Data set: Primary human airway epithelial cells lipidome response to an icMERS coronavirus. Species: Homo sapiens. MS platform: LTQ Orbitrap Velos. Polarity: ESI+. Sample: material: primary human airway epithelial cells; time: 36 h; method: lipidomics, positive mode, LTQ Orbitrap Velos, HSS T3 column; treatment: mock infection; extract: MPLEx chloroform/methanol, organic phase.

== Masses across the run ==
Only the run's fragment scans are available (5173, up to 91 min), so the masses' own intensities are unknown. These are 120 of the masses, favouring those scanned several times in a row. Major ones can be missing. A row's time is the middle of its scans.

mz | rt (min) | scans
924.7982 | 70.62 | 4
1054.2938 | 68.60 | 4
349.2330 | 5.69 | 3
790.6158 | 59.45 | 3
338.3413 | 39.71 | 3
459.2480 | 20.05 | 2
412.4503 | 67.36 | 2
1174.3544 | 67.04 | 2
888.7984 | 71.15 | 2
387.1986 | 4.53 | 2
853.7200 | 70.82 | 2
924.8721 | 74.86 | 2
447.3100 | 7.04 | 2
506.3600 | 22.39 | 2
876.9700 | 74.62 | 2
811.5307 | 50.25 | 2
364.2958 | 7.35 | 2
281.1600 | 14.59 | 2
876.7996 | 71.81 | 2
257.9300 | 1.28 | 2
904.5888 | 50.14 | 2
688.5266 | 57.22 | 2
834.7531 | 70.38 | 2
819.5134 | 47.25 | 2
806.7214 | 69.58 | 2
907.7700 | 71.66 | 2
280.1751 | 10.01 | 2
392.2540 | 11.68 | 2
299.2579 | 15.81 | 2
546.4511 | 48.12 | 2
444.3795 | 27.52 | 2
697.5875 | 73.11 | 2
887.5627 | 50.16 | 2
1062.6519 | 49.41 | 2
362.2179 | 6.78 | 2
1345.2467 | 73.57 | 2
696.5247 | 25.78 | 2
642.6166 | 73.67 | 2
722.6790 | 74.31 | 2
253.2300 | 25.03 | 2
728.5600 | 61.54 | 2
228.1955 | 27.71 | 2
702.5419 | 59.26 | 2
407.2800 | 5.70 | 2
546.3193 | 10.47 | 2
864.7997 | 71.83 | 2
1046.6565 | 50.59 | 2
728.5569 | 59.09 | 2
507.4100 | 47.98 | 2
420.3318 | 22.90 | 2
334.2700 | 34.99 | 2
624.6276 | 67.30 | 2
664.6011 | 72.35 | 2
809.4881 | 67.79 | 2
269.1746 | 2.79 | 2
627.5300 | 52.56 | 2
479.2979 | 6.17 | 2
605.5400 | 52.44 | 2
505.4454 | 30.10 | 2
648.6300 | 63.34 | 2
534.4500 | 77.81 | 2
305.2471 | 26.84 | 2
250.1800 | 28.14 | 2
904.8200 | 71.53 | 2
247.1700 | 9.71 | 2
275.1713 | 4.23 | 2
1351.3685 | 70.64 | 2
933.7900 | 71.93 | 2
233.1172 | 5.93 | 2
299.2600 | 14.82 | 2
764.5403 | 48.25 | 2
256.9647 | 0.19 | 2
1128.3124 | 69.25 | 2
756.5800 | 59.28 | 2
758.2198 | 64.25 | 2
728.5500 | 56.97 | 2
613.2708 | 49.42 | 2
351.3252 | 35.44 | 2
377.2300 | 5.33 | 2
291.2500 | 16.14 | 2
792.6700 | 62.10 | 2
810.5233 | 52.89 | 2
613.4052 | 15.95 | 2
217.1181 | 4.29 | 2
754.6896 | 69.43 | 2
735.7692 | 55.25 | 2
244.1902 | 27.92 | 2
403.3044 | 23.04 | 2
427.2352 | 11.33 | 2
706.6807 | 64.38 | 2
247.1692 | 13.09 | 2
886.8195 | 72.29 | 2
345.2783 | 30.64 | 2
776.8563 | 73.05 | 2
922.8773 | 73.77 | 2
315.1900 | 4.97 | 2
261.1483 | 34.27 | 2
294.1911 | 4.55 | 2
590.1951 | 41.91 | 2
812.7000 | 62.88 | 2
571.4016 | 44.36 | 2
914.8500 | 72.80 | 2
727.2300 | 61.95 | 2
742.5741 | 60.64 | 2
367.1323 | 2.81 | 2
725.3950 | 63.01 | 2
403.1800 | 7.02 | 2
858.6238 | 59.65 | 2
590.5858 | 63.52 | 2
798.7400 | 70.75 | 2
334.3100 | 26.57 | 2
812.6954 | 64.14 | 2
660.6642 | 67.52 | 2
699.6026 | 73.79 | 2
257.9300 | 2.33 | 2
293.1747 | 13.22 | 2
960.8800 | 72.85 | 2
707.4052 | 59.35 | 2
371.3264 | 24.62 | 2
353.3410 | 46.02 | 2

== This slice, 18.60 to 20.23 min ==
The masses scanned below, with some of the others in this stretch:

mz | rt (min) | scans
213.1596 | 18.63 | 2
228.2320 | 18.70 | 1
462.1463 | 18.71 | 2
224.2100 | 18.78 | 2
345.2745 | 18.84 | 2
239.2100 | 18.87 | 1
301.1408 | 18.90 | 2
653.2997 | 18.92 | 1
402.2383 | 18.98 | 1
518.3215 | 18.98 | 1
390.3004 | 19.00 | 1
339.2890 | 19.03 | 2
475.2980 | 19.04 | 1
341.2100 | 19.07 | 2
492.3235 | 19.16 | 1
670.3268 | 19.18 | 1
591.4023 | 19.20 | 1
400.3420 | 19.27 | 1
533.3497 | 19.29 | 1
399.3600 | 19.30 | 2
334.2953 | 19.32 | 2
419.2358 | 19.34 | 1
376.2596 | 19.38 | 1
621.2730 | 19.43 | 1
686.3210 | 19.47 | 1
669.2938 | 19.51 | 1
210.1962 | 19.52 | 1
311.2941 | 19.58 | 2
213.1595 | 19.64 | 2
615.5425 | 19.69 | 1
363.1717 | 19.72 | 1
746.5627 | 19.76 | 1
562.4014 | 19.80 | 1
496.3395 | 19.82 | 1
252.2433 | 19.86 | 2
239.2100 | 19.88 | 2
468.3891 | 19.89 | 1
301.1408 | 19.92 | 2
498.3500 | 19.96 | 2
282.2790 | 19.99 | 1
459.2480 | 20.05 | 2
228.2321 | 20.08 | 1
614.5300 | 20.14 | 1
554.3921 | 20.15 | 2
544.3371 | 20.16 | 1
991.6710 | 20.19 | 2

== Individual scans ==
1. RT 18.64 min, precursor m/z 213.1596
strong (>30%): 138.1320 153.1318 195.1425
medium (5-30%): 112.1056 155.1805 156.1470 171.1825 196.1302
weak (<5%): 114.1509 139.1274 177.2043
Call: Tentative composition C11H21N2O2+. Some main peaks are unassigned, so the spectrum may be mixed.

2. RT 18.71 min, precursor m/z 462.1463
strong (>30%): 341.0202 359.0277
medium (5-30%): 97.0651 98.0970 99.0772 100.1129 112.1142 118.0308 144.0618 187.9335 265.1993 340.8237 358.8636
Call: Low-mass fragments fit 98.0970 C6H12N+, 97.0651 C6H9O+.

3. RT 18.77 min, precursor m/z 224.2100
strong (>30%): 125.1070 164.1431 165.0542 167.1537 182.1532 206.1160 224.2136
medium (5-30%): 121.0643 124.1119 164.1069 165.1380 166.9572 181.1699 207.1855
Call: Low-mass fragments fit 167.1537 C10H19N2+, 165.1380 C10H17N2+, 164.1431 C11H18N+, 125.1070 C7H13N2+, 124.1119 C8H14N+.

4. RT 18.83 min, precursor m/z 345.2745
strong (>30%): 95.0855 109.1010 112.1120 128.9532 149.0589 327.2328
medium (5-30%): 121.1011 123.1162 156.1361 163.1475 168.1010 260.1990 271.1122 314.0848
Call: Tentative composition C21H38NaO2+. This ion alone may not settle the call.

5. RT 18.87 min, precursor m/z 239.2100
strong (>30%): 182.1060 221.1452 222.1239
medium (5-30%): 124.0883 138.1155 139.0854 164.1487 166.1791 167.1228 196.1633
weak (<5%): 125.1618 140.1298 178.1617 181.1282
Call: Tentative composition C14H27N2O+. A better scan would help confirm this. Some main peaks are unassigned, so the spectrum may be mixed.

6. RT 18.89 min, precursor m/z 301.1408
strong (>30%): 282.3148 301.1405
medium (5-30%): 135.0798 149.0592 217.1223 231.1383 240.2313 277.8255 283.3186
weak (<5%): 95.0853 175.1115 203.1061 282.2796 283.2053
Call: Low-mass fragments fit 95.0853 C7H11+.

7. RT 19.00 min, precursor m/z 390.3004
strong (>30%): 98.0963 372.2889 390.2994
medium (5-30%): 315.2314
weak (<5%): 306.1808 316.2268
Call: Likely formula C24H39NO3 ([M+H]+, ion C24H40NO3+). Estimated probability 0.93.
Fragment ions: 98.0963 = C6H12N+; 315.2314 = C21H31O2+ loss of C3H9NO; 316.2268 = C20H30NO2+ loss of C4H10O; 372.2889 = C24H38NO2+ loss of H2O; 390.2994 = C24H40NO3+ (precursor)

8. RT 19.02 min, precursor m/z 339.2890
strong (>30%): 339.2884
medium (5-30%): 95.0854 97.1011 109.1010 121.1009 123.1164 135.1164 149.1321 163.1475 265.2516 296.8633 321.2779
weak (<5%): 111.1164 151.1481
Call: The ion is C21H39O3+. Estimated probability 1.00.
Fragment ions: 95.0854 = C7H11+; 97.1011 = C7H13+; 109.1010 = C8H13+; 111.1164 = C8H15+; 121.1009 = C9H13+; 123.1164 = C9H15+; 135.1164 = C10H15+; 149.1321 = C11H17+; 151.1481 = C11H19+; 163.1475 = C12H19+; 265.2516 = C18H33O+ loss of C3H6O2; 321.2779 = C21H37O2+ loss of H2O; 339.2884 = C21H39O3+ (precursor)

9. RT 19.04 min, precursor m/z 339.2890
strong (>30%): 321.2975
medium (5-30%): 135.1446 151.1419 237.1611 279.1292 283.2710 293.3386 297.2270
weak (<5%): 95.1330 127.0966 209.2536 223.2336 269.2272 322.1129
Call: The ion is C21H39O3+. A better scan would help confirm this. Some main peaks are unassigned, so the spectrum may be mixed.

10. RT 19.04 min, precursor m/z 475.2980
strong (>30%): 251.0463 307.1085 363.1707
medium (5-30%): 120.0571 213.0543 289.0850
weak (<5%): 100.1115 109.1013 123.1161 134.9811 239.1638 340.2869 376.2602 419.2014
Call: Likely formula C28H43O4P ([M+H]+, ion C28H44O4P+). Estimated probability 0.88.
Fragment ions: 109.1013 = C8H13+; 120.0571 = C8H8O+•; 251.0463 = C12H12O4P+; 307.1085 = C16H20O4P+; 363.1707 = C20H28O4P+
Ranked candidates for C28H43O4P [M+H]+: bis(2,4-ditert-butylphenyl) hydrogen phosphate, CC(C)(C)c1ccc(OP(=O)(O)Oc2ccc(C(C)(C)C)cc2C(C)(C)C)c(C(C)(C)C)c1 0.45; bis(3,5-ditert-butylphenyl) hydrogen phosphate, CC(C)(C)c1cc(OP(=O)(O)Oc2cc(C(C)(C)C)cc(C(C)(C)C)c2)cc(C(C)(C)C)c1 0.07; bis(2,6-ditert-butylphenyl) hydrogen phosphate, CC(C)(C)c1cccc(C(C)(C)C)c1OP(=O)(O)Oc1c(C(C)(C)C)cccc1C(C)(C)C 0.06; bis(3,5-ditert-butyl-4-hydroxyphenyl)phosphinic acid, CC(C)(C)c1cc(P(=O)(O)c2cc(C(C)(C)C)c(O)c(C(C)(C)C)c2)cc(C(C)(C)C)c1O 0.04; none of these 0.38

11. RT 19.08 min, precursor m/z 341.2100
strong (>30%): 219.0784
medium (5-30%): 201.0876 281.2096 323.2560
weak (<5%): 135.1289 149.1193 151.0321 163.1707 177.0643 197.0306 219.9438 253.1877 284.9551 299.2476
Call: The ion is C22H29O3+. A better scan would help confirm this. Some main peaks are unassigned, so the spectrum may be mixed.

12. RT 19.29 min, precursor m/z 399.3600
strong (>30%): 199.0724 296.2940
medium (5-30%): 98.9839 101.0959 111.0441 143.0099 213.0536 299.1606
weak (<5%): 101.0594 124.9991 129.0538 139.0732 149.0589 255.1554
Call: [M+H]+ of C23H46N2O3; probably pendecamaine, CCCCCCCCCCCCCCCC(=O)NCCC[N+](C)(C)CC(=O)[O-] or a near isomer. Estimated probability 0.80. Class: Carboxylic acids and derivatives.
Fragment ions: 101.0959 = C6H13O+; 111.0441 = C6H7O2+; 296.2940 = C19H38NO+

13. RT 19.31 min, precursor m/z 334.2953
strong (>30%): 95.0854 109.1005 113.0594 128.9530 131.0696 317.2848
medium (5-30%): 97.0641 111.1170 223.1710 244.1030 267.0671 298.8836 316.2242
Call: Tentative composition C18H40NO4+. The call may need more than this one scan. Estimated probability 0.57.
Fragment ions: 95.0854 = C7H11+; 97.0641 = C6H9O+; 109.1005 = C8H13+; 111.1170 = C8H15+; 113.0594 = C6H9O2+; 131.0696 = C6H11O3+
Ranked candidates for C18H36O4 [M+NH4]+: 9,10-Dihydroxystearic acid, CCCCCCCCC(O)C(O)CCCCCCCC(=O)O 0.40; none of these 0.60

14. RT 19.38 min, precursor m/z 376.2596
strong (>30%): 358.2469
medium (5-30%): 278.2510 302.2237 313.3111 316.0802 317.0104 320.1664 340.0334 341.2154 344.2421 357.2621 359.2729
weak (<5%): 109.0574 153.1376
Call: Candidate ion formulas, none certain: C21H34N3O3+ 0.20.

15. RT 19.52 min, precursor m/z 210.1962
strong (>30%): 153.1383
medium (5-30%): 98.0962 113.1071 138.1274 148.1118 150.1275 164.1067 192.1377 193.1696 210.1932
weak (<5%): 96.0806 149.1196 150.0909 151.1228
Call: Likely formula C12H23N3 ([M+H]+, ion C12H24N3+). Estimated probability 0.85.
Fragment ions: 98.0962 = C6H12N+; 113.1071 = C6H13N2+ loss of C6H11N; 138.1274 = C9H16N+ loss of C3H8N2; 150.1275 = C10H16N+ loss of C2H8N2; 151.1228 = C9H15N2+ loss of C3H9N; 153.1383 = C9H17N2+ loss of C3H7N; 193.1696 = C12H21N2+ loss of NH3

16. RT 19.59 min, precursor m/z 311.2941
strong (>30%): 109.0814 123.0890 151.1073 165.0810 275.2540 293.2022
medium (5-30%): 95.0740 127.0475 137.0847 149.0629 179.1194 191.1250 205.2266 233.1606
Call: Tentative composition C20H39O2+. Some main peaks are unassigned, so the spectrum may be mixed.

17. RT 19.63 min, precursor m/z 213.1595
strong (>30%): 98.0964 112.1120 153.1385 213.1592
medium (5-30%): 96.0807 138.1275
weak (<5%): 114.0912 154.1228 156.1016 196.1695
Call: Likely formula C11H20N2O2 ([M+H]+, ion C11H21N2O2+). Estimated probability 0.90.
Fragment ions: 96.0807 = C6H10N+; 98.0964 = C6H12N+; 112.1120 = C7H14N+; 138.1275 = C9H16N+ loss of C2H5NO2; 153.1385 = C9H17N2+ loss of C2H4O2; 213.1592 = C11H21N2O2+ (precursor)

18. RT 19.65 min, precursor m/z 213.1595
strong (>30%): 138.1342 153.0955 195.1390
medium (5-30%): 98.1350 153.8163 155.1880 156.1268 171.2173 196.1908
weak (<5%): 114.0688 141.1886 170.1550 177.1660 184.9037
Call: The ion is C11H21N2O2+. A better scan would help confirm this. Some main peaks are unassigned, so the spectrum may be mixed.

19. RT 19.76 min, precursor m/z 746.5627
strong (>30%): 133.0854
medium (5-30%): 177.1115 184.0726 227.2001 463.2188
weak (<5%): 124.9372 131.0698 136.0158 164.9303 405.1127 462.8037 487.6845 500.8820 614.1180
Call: Tentatively CCCCCCCCCCCCCOCCOCCOCCOCCOCCOCCOCCOCCOCCOCCOCCOCCO or a related isomer (C37H76O13, [M+NH4]+). Estimated probability 0.53.
Fragment ions: 131.0698 = C6H11O3+; 133.0854 = C6H13O3+; 177.1115 = C8H17O4+; 227.2001 = C14H27O2+

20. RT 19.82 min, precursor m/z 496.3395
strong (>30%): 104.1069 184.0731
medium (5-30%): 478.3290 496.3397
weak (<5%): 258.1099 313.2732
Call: lysophosphatidylcholine; LPC 16:0; C24H50NO7P; [M+H]+.
Fragment ions: 104.1069 = C5H14NO+; 184.0731 = C5H15NO4P+; 478.3290 = C24H49NO6P+ loss of H2O; 496.3397 = C24H51NO7P+ (precursor)

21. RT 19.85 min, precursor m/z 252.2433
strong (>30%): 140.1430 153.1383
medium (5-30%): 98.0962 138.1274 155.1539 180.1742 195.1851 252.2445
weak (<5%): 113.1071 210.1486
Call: Likely formula C15H29N3 ([M+H]+, ion C15H30N3+). Estimated probability 0.98.
Fragment ions: 98.0962 = C6H12N+; 138.1274 = C9H16N+; 140.1430 = C9H18N+; 153.1383 = C9H17N2+ loss of C6H13N; 155.1539 = C9H19N2+ loss of C6H11N; 180.1742 = C12H22N+ loss of C3H8N2; 195.1851 = C12H23N2+ loss of C3H7N; 252.2445 = C15H30N3+ (precursor)

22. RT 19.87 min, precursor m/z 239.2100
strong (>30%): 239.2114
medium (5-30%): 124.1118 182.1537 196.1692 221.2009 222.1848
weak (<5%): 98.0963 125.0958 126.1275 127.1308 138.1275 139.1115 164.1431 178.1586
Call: The ion is C14H27N2O+. Estimated probability 0.95.
Fragment ions: 98.0963 = C6H12N+; 124.1118 = C8H14N+; 125.0958 = C8H13O+; 126.1275 = C8H16N+; 138.1275 = C9H16N+; 139.1115 = C9H15O+; 164.1431 = C11H18N+ loss of C3H9NO; 178.1586 = C12H20N+ loss of C2H7NO; 182.1537 = C11H20NO+ loss of C3H7N; 196.1692 = C12H22NO+ loss of C2H5N; 221.2009 = C14H25N2+ loss of H2O; 222.1848 = C14H24NO+ loss of NH3; 239.2114 = C14H27N2O+ (precursor)

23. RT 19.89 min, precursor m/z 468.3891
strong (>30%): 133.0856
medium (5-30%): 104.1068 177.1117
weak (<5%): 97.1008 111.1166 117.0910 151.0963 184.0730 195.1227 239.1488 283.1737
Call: Tentatively Hexaethylene glycol monododecyl ether, CCCCCCCCCCCCOCCOCCOCCOCCOCCOCCO or a related isomer (C24H50O7, [M+NH4]+). Estimated probability 0.52. Class: Organooxygen compounds.
Fragment ions: 97.1008 = C7H13+; 283.1737 = C12H27O7+
Ranked candidates for C24H50O7 [M+NH4]+: Hexaethylene glycol monododecyl ether, CCCCCCCCCCCCOCCOCCOCCOCCOCCOCCO 0.50; none of these 0.50

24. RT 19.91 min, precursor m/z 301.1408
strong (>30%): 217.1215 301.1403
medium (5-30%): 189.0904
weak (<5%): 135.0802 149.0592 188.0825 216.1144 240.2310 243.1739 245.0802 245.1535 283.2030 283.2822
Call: Tentative composition C16H22NaO4+. The call may need more than this one scan. Estimated probability 0.60.
Fragment ions: 149.0592 = C9H9O2+; 189.0904 = C12H13O2+; 217.1215 = C14H17O2+ loss of C2H5NaO2; 301.1403 = C16H22NaO4+ (precursor)
Ranked candidates for C16H22O4 [M+Na]+: Dibutyl phthalate, CCCCOC(=O)c1ccccc1C(=O)OCCCC 0.12; none of these 0.88

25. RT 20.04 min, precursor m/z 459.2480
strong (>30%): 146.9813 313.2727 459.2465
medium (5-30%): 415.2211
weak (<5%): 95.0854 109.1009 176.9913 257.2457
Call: Tentatively C=COP(=O)(O)OCC(O)COC(=O)CCCCCCCCCCCCCCC or a related isomer (C21H41O7P, [M+Na]+). Estimated probability 0.51. Class: Glycerophospholipids.
Fragment ions: 95.0854 = C7H11+; 146.9813 = C2H5NaO4P+; 313.2727 = C19H37O3+; 415.2211 = C19H37NaO6P+ loss of C2H4O; 459.2465 = C21H41NaO7P+ (precursor)
Ranked candidates for C21H41O7P [M+Na]+: C=COP(=O)(O)OCC(O)COC(=O)CCCCCCCCCCCCCCC 0.25; CCCCCCCCCCCCCCCC(=O)OCC(O)COP1(=O)OCCO1 (in silico) 0.10; none of these 0.65

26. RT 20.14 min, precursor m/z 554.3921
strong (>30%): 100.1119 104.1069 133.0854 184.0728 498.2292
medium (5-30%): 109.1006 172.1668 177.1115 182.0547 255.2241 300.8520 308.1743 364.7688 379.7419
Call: Low-mass fragments fit 109.1006 C8H13+, 104.1069 C5H14NO+, 100.1119 C6H14N+. Possible markers: 104.1069 (choline).

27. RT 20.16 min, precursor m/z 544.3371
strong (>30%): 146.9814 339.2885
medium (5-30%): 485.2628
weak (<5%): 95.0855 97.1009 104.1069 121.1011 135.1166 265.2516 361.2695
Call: Likely formula C26H52NO7P ([M+Na]+, ion C26H52NNaO7P+). Estimated probability 0.99. Class: Glycerophospholipids.
Fragment ions: 146.9814 = C2H5NaO4P+; 339.2885 = C21H39O3+; 485.2628 = C23H43NaO7P+ loss of C3H9N

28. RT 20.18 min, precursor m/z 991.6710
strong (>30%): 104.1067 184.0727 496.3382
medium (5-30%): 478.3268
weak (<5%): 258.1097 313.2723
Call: The ion is C48H101N2O14P2+. Estimated probability 0.98. Class: Glycerophospholipids.
Fragment ions: 104.1067 = C5H14NO+; 184.0727 = C5H15NO4P+; 478.3268 = C24H49NO6P+; 496.3382 = C24H51NO7P+

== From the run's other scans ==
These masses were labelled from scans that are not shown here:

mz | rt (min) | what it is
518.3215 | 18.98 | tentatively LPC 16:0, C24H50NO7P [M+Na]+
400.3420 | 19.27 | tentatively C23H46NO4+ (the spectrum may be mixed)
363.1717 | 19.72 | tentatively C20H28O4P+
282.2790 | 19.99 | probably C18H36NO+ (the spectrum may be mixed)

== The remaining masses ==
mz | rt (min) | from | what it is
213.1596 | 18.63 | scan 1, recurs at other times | tentatively C11H21N2O2+ (the spectrum may be mixed) (perhaps background, or a peak's tail)
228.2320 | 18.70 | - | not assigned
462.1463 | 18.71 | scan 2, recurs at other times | not assigned (perhaps background, or a peak's tail)
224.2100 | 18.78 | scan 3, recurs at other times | not assigned (perhaps background, or a peak's tail)
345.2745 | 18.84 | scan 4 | tentatively C21H38NaO2+
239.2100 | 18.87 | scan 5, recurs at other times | tentatively C14H27N2O+ (the spectrum may be mixed) (perhaps background, or a peak's tail)
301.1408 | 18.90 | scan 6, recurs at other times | not assigned (perhaps background, or a peak's tail)
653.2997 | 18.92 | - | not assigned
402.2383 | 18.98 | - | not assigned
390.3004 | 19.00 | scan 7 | probably C24H39NO3 [M+H]+
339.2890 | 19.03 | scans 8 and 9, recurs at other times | C21H39O3+ (perhaps background, or a peak's tail)
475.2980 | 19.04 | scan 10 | probably C28H43O4P [M+H]+
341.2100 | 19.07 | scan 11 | probably C22H29O3+ (the spectrum may be mixed)
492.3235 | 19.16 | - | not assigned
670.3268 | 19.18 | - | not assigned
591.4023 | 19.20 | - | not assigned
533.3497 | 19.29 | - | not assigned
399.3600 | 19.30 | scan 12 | likely pendecamaine or an isomer, C23H46N2O3 [M+H]+, usually a lab contaminant
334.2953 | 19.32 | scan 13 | tentatively C18H40NO4+
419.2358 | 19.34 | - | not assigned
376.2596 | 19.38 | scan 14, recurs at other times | not assigned (perhaps background, or a peak's tail)
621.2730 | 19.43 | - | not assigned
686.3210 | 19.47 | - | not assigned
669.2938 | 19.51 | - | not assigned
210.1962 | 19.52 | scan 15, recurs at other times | probably C12H23N3 [M+H]+ (perhaps background, or a peak's tail)
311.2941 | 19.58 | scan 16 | tentatively C20H39O2+ (the spectrum may be mixed)
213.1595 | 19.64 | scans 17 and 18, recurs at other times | probably C11H20N2O2 [M+H]+ (perhaps background, or a peak's tail)
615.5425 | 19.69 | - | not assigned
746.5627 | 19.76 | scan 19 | tentatively CCCCCCCCCCCCCOCCOCCOCCOCCOCCOCCOCCOCCOCCOCCOCCOCCO or an isomer, C37H76O13 [M+NH4]+, usually a lab contaminant
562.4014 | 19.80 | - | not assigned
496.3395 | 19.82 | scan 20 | LPC 16:0, C24H50NO7P [M+H]+
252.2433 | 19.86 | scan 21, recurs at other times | probably C15H29N3 [M+H]+ (perhaps background, or a peak's tail)
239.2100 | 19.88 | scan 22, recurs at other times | C14H27N2O+ (perhaps background, or a peak's tail)
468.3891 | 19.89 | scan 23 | tentatively Hexaethylene glycol monododecyl ether or an isomer, C24H50O7 [M+NH4]+, usually a lab contaminant
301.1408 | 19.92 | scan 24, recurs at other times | tentatively C16H22NaO4+ (perhaps background, or a peak's tail)
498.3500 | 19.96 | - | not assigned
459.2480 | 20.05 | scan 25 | tentatively C=COP(=O)(O)OCC(O)COC(=O)CCCCCCCCCCCCCCC or an isomer, C21H41O7P [M+Na]+
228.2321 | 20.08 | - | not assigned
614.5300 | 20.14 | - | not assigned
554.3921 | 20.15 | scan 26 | not assigned
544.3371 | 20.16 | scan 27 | probably C26H52NO7P [M+Na]+
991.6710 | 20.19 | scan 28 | C48H101N2O14P2+